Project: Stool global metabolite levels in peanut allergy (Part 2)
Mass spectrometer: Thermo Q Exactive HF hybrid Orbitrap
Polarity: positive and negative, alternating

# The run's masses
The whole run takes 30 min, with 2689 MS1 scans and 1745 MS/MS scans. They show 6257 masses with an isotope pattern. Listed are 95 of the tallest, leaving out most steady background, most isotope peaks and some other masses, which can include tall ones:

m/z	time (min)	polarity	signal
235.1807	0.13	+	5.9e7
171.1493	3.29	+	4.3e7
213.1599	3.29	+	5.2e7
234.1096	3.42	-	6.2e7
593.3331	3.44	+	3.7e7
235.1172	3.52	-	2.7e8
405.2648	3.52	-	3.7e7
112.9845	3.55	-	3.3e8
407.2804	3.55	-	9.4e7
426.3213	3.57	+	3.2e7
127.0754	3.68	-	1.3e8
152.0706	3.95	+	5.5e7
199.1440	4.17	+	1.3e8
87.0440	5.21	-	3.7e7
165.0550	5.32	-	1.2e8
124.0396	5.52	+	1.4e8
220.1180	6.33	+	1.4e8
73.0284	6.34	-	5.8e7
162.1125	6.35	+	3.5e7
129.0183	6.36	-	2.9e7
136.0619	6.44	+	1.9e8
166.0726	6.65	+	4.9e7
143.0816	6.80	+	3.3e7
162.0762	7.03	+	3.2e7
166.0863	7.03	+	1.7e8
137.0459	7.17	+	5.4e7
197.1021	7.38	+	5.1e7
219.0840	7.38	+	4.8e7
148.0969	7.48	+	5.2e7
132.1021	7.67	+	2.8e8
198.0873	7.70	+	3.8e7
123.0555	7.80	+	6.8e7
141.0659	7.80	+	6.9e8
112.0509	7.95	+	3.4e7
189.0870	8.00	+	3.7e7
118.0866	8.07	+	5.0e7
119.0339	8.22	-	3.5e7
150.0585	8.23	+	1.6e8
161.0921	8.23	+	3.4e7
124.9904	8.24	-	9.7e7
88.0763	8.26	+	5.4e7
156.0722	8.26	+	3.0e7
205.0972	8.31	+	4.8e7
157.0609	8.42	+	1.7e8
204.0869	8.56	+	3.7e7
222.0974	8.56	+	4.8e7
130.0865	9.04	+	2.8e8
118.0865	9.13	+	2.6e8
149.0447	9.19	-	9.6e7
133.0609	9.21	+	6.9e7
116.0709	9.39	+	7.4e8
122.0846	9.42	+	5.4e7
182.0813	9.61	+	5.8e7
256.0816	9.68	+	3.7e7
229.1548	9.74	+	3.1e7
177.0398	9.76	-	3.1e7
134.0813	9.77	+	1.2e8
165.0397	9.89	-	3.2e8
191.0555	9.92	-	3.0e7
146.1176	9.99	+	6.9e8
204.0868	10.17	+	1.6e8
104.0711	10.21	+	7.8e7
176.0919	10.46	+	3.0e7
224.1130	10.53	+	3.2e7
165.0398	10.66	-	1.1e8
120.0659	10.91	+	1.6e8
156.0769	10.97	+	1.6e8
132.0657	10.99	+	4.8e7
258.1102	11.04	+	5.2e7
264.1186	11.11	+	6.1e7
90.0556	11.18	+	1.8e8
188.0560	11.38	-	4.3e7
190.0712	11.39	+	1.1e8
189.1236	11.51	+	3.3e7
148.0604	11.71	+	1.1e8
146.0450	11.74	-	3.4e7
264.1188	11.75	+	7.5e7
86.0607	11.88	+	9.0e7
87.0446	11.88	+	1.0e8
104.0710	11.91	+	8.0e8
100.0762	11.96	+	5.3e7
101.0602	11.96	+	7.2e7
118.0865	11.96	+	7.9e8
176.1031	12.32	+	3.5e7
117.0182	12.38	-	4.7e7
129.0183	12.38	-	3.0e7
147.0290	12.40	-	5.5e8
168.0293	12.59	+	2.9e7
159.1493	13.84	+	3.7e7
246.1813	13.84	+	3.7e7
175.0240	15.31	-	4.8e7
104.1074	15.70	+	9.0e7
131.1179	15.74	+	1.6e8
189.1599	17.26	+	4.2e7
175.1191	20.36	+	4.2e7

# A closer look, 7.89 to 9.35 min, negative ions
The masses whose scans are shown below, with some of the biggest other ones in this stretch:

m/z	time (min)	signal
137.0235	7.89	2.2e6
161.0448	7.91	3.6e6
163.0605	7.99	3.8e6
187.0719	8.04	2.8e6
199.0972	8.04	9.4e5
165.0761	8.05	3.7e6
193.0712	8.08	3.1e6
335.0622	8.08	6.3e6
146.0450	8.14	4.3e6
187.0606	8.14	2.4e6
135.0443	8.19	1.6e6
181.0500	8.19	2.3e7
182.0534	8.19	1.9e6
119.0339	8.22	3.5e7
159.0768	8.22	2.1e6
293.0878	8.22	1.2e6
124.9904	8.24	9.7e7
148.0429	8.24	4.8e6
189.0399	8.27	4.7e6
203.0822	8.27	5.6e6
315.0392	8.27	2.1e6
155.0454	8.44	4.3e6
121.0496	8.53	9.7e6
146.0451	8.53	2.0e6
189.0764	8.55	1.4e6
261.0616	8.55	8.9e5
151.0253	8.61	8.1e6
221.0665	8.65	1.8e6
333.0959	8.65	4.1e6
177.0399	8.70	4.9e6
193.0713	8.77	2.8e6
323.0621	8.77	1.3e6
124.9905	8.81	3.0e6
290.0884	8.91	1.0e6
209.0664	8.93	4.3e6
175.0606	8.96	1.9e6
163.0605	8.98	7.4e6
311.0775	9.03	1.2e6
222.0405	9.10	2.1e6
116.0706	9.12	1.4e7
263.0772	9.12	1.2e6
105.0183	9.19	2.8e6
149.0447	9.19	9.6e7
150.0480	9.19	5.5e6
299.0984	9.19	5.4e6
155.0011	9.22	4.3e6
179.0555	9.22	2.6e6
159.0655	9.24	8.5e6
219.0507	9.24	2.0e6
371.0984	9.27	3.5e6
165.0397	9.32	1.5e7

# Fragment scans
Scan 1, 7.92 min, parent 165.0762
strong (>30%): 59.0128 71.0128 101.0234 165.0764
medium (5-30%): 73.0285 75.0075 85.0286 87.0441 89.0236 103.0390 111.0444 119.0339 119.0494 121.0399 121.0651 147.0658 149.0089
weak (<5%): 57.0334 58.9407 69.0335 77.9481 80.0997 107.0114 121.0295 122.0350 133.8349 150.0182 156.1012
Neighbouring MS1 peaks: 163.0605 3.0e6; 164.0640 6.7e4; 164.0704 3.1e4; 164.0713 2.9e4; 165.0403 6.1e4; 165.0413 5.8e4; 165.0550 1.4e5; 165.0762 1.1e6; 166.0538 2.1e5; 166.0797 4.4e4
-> Ion formula C6H13O5-; adduct and structure open. This scan alone may not settle the call.

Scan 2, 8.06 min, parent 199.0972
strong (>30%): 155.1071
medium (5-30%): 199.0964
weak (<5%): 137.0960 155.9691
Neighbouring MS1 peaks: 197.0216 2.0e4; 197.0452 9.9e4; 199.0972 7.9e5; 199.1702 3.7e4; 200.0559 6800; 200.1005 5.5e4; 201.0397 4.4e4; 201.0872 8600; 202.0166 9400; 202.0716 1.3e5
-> Ion C10H15O4-, likely [M-H]- of C10H16O4; structure open. Confidence 1.00.
Possible structures for C10H16O4 [M-H]- (probability): 0.11 2,7-dimethyloct-4-enedioic acid, CC(CC=CCC(C)C(=O)O)C(=O)O; 0.07 2,6R-Dimethyl-2E-octen-1,8-dioic acid, CC(=CCCC(C)CC(=O)O)C(=O)O; 0.82 other
Fragment ions: 155.1071: C9H15O2- loss of CO2; 199.0964: C10H15O4- (precursor)

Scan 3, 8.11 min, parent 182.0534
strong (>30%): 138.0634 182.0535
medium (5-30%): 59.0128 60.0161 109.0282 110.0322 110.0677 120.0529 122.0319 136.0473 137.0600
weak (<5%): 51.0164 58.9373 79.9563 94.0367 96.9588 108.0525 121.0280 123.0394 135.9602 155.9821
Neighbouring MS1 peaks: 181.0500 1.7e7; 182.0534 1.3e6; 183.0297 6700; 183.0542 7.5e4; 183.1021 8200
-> Neutral losses: CO2 to 138.0634, C2H4O2 to 122.0319. No confident formula. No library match.

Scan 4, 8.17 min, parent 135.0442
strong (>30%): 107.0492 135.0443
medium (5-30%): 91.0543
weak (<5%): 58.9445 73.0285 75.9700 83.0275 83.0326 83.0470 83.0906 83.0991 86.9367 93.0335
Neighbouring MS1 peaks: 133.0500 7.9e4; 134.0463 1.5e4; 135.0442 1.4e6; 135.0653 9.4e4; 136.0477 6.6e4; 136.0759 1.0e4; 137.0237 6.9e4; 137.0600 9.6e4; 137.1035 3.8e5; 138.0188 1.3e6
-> Neutral losses: CO to 107.0492, CO2 to 91.0543. No confident formula. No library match.

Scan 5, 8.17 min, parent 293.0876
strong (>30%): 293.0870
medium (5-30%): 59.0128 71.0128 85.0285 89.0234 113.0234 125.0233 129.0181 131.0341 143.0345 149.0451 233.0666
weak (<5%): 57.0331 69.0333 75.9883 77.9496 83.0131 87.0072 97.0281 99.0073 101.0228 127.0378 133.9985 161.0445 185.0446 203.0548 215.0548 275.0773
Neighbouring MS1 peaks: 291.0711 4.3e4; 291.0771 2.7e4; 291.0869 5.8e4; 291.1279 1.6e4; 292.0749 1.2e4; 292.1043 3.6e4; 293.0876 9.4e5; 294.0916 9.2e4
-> Ion formula probably C11H17O9-. This ion alone may not settle the call.

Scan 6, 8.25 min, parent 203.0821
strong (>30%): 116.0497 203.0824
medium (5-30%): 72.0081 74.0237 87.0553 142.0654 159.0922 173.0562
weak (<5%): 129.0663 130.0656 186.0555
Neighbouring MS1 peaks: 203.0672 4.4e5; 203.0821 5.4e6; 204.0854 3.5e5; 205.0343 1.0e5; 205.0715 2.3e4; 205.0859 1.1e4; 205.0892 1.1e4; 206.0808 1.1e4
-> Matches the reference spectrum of Tryptophan. Formula C11H12N2O2, ion [M-H]-, structure c1ccc2c(CC(N)C(=O)O)c[nH]c2c1.
Fragment ions: 130.0656: C9H8N- (*Cc1c[nH]c2ccccc12); 142.0654: C10H8N- loss of CH3NO2; 159.0922: C10H11N2- loss of CO2; 186.0555: C11H8NO2- loss of NH3; 203.0824: C11H11N2O2- (precursor)

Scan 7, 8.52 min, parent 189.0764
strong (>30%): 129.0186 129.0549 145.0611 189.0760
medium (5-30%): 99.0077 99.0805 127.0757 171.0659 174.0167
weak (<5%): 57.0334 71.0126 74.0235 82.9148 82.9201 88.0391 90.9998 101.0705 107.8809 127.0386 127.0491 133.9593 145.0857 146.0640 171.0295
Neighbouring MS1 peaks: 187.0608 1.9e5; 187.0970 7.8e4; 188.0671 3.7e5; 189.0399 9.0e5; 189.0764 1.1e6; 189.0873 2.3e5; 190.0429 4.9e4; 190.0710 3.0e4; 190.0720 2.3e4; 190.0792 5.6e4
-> Ion formula probably C8H13O5-. Confidence 0.89. The spectrum may be mixed.
Fragment ions: 127.0757: C7H11O2- loss of CH2O3; 129.0186: C5H5O4- loss of C3H8O; 129.0549: C6H9O3- loss of C2H4O2; 171.0659: C8H11O4- loss of H2O; 189.0760: C8H13O5- (precursor)

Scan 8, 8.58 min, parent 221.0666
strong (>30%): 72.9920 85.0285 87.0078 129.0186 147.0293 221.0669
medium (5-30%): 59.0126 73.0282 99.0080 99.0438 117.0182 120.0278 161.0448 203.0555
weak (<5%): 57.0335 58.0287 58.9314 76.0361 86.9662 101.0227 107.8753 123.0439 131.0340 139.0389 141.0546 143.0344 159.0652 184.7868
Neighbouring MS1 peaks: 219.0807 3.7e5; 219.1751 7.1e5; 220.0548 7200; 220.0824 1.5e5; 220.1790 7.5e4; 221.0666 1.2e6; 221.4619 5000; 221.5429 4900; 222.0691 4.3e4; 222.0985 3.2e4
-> Ion formula C8H13O7-; adduct and structure open.

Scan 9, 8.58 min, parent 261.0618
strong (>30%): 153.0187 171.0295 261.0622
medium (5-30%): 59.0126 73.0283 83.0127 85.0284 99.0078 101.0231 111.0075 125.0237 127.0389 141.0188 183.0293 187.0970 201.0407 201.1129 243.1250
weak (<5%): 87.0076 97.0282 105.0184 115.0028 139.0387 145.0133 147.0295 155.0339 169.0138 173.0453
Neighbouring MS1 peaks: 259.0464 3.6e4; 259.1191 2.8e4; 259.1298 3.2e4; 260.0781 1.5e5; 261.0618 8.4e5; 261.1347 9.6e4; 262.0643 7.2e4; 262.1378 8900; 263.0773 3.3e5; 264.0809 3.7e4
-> Ion formula probably C10H13O8-. The call may need more than this one scan. Confidence 0.83.
Fragment ions: 125.0237: C6H5O3-; 141.0188: C6H5O4-; 153.0187: C7H5O4-; 171.0295: C7H7O5- loss of C3H6O3; 183.0293: C8H7O5- loss of C2H6O3; 201.0407: C8H9O6- loss of C2H4O2; 261.0622: C10H13O8- (precursor)

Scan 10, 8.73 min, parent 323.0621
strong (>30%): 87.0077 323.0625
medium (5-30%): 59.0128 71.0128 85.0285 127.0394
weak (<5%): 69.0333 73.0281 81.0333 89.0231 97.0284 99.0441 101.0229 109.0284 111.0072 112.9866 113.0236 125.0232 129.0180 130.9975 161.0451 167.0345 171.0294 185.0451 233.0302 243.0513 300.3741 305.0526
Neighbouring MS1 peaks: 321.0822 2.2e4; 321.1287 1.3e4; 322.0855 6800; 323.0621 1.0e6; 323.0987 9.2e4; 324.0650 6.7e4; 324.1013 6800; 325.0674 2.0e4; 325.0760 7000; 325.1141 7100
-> Ion formula probably C11H15O11-. The call may need more than this one scan.

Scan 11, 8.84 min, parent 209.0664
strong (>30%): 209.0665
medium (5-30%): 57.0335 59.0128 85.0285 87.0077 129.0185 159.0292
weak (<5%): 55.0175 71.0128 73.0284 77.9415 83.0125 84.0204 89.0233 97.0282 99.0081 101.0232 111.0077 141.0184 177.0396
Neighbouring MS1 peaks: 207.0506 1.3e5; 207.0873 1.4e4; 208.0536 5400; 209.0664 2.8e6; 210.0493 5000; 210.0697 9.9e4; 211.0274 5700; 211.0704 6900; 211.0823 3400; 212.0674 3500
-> Ion formula C7H13O7-; adduct and structure open. This ion alone may not settle the call.

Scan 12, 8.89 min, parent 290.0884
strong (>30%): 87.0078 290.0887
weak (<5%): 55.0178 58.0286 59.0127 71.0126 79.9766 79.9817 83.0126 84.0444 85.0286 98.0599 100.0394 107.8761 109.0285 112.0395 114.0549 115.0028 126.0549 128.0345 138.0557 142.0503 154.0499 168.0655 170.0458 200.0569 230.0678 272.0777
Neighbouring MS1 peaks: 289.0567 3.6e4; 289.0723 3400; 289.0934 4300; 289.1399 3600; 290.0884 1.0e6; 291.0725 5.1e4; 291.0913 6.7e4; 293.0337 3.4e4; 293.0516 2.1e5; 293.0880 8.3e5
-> Ion formula C11H16NO8-; adduct and structure open. This scan alone may not settle the call.

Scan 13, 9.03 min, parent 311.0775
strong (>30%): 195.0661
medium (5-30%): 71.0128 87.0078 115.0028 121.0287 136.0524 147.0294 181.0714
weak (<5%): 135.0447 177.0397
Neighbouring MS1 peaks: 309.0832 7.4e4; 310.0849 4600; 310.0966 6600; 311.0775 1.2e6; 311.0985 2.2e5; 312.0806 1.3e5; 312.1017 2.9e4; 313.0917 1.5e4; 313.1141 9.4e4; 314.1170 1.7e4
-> Ion C14H15O8-, likely [M-H]- of C14H16O8; structure open. Confidence 0.96.
Fragment ions: 115.0028: C4H3O4-; 121.0287: C7H5O2-; 147.0294: C5H7O5-; 195.0661: C10H11O4-

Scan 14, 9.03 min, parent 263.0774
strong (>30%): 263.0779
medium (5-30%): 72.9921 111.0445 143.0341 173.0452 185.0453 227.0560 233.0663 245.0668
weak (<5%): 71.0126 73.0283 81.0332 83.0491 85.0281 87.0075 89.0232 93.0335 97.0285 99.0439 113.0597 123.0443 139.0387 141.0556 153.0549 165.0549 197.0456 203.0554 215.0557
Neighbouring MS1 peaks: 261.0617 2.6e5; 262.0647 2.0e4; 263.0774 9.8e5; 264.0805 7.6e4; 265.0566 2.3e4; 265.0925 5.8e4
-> Ion formula C10H15O8-; adduct and structure open. Confidence 0.91.
Possible structures for C10H16O8 [M-H]- (probability): 0.10 C=C(CC1(O)OC(CO)C(O)C(O)C1O)C(=O)O; 0.06 O=C(O)C1C=CC(O)C(C(O)C(O)C(O)CO)O1; 0.03 CC1C(O)CC(O)(C(=O)O)OC1C(O)C(=O)CO; 0.81 other
Fragment ions: 111.0445: C6H7O2-; 141.0556: C7H9O3-; 153.0549: C8H9O3-; 173.0452: C7H9O5- loss of C3H6O3; 185.0453: C8H9O5- loss of C2H6O3; 197.0456: C9H9O5-; 203.0554: C8H11O6- loss of C2H4O2; 215.0557: C9H11O6- loss of CH4O2; 227.0560: C10H11O6- loss of 2 H2O; 233.0663: C9H13O7- loss of CH2O; 245.0668: C10H13O7- loss of H2O; 263.0779: C10H15O8- (precursor)

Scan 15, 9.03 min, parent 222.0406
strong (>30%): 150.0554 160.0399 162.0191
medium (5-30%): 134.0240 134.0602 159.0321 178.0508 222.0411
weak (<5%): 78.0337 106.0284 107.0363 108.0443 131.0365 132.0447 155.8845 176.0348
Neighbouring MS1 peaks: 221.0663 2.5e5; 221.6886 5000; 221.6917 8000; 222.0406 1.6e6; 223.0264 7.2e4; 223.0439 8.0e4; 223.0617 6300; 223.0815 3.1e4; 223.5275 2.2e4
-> Ion formula C10H8NO5-; adduct and structure open. Confidence 1.00.
Fragment ions: 132.0447: C8H6NO- loss of C2H2O4; 134.0240: C7H4NO2- loss of C3H4O3; 150.0554: C8H8NO2- loss of C2O3; 159.0321: C9H5NO2-•; 160.0399: C9H6NO2- loss of CH2O3; 178.0508: C9H8NO3- loss of CO2; 222.0411: C10H8NO5- (precursor)

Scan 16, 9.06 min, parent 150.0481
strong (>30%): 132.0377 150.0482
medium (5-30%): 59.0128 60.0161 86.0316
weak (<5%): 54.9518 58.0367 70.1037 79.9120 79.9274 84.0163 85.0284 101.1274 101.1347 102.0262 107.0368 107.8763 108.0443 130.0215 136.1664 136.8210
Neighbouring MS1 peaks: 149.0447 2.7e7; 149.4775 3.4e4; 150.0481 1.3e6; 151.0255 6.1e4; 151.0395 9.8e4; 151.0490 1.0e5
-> Neutral losses: H2O to 132.0377, CH2O2 + H2O to 86.0316. No confident formula. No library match.

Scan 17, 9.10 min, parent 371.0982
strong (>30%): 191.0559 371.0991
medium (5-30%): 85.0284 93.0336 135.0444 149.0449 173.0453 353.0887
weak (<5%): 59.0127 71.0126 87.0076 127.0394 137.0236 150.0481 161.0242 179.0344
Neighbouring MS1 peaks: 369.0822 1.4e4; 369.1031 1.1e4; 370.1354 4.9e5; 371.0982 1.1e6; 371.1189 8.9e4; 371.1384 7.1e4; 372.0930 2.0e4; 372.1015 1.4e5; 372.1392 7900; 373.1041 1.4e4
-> Ion C16H19O10-, likely [M-H]- of C16H20O10; structure open. Confidence 0.90.
Possible structures for C16H20O10 [M-H]- (probability): 0.25 O=C(CC(O)c1ccc(O)c(O)c1)OC1CC(O)(C(=O)O)CC(O)C1O; 0.03 O=C(O)C(Cc1ccc(O)c(O)c1)OC1CC(O)(C(=O)O)CC(O)C1O; 0.72 other
Fragment ions: 135.0444: C8H7O2-; 149.0449: C5H9O5-; 173.0453: C7H9O5-; 191.0559: C7H11O6-; 353.0887: C16H17O9- loss of H2O; 371.0991: C16H19O10- (precursor)

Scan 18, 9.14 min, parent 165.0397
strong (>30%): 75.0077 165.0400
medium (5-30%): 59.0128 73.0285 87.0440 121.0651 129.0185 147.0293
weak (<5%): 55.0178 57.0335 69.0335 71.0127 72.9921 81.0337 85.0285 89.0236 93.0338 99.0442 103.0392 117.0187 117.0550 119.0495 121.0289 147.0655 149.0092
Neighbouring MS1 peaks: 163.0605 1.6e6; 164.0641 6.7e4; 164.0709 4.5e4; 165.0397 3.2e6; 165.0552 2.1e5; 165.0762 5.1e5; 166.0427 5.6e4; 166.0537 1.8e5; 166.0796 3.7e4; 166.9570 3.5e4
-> Ion formula probably C5H9O6-. This scan alone may not settle the call.

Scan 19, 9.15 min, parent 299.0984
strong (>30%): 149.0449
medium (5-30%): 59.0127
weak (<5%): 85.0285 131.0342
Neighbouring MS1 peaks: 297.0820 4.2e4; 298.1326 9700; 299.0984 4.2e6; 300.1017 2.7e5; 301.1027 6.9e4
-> Ion formula probably C10H19O10-. Confidence 0.63.
Fragment ions: 149.0449: C5H9O5-

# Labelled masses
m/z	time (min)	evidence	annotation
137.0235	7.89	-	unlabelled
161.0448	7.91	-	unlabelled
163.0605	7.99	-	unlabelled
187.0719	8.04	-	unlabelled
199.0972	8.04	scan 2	probably C10H16O4 [M-H]-
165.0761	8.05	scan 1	probably C6H13O5-
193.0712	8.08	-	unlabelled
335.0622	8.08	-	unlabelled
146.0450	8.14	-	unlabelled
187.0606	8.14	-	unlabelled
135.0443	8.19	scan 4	unlabelled
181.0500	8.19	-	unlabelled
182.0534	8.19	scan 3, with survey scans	probably an isotope peak of 181.0500
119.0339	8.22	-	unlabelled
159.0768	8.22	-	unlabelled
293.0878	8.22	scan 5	tentatively C11H17O9-
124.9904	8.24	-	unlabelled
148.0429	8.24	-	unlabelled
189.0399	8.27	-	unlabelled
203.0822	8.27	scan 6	putatively Tryptophan, C11H12N2O2 [M-H]-
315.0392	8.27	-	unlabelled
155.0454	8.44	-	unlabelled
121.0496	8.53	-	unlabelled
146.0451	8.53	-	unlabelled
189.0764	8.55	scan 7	tentatively C8H13O5- (the spectrum may be mixed)
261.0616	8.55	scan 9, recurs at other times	tentatively C10H13O8- (perhaps background, or a peak's tail)
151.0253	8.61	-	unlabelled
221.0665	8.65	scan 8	probably C8H13O7-
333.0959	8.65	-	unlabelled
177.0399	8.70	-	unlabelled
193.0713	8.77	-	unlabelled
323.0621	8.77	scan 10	tentatively C11H15O11-
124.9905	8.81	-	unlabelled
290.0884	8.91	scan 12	probably C11H16NO8-
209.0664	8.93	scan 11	probably C7H13O7-
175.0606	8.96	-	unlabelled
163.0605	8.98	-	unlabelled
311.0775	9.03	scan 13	probably C14H16O8 [M-H]-
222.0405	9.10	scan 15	C10H8NO5-
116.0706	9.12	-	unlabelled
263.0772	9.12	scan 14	C10H15O8-
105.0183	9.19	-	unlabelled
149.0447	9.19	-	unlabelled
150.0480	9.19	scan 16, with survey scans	probably an isotope peak of 149.0447
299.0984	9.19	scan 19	tentatively C10H19O10-
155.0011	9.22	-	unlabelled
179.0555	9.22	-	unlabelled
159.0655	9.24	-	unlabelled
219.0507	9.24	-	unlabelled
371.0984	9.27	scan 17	probably C16H20O10 [M-H]-
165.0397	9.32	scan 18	tentatively C5H9O6-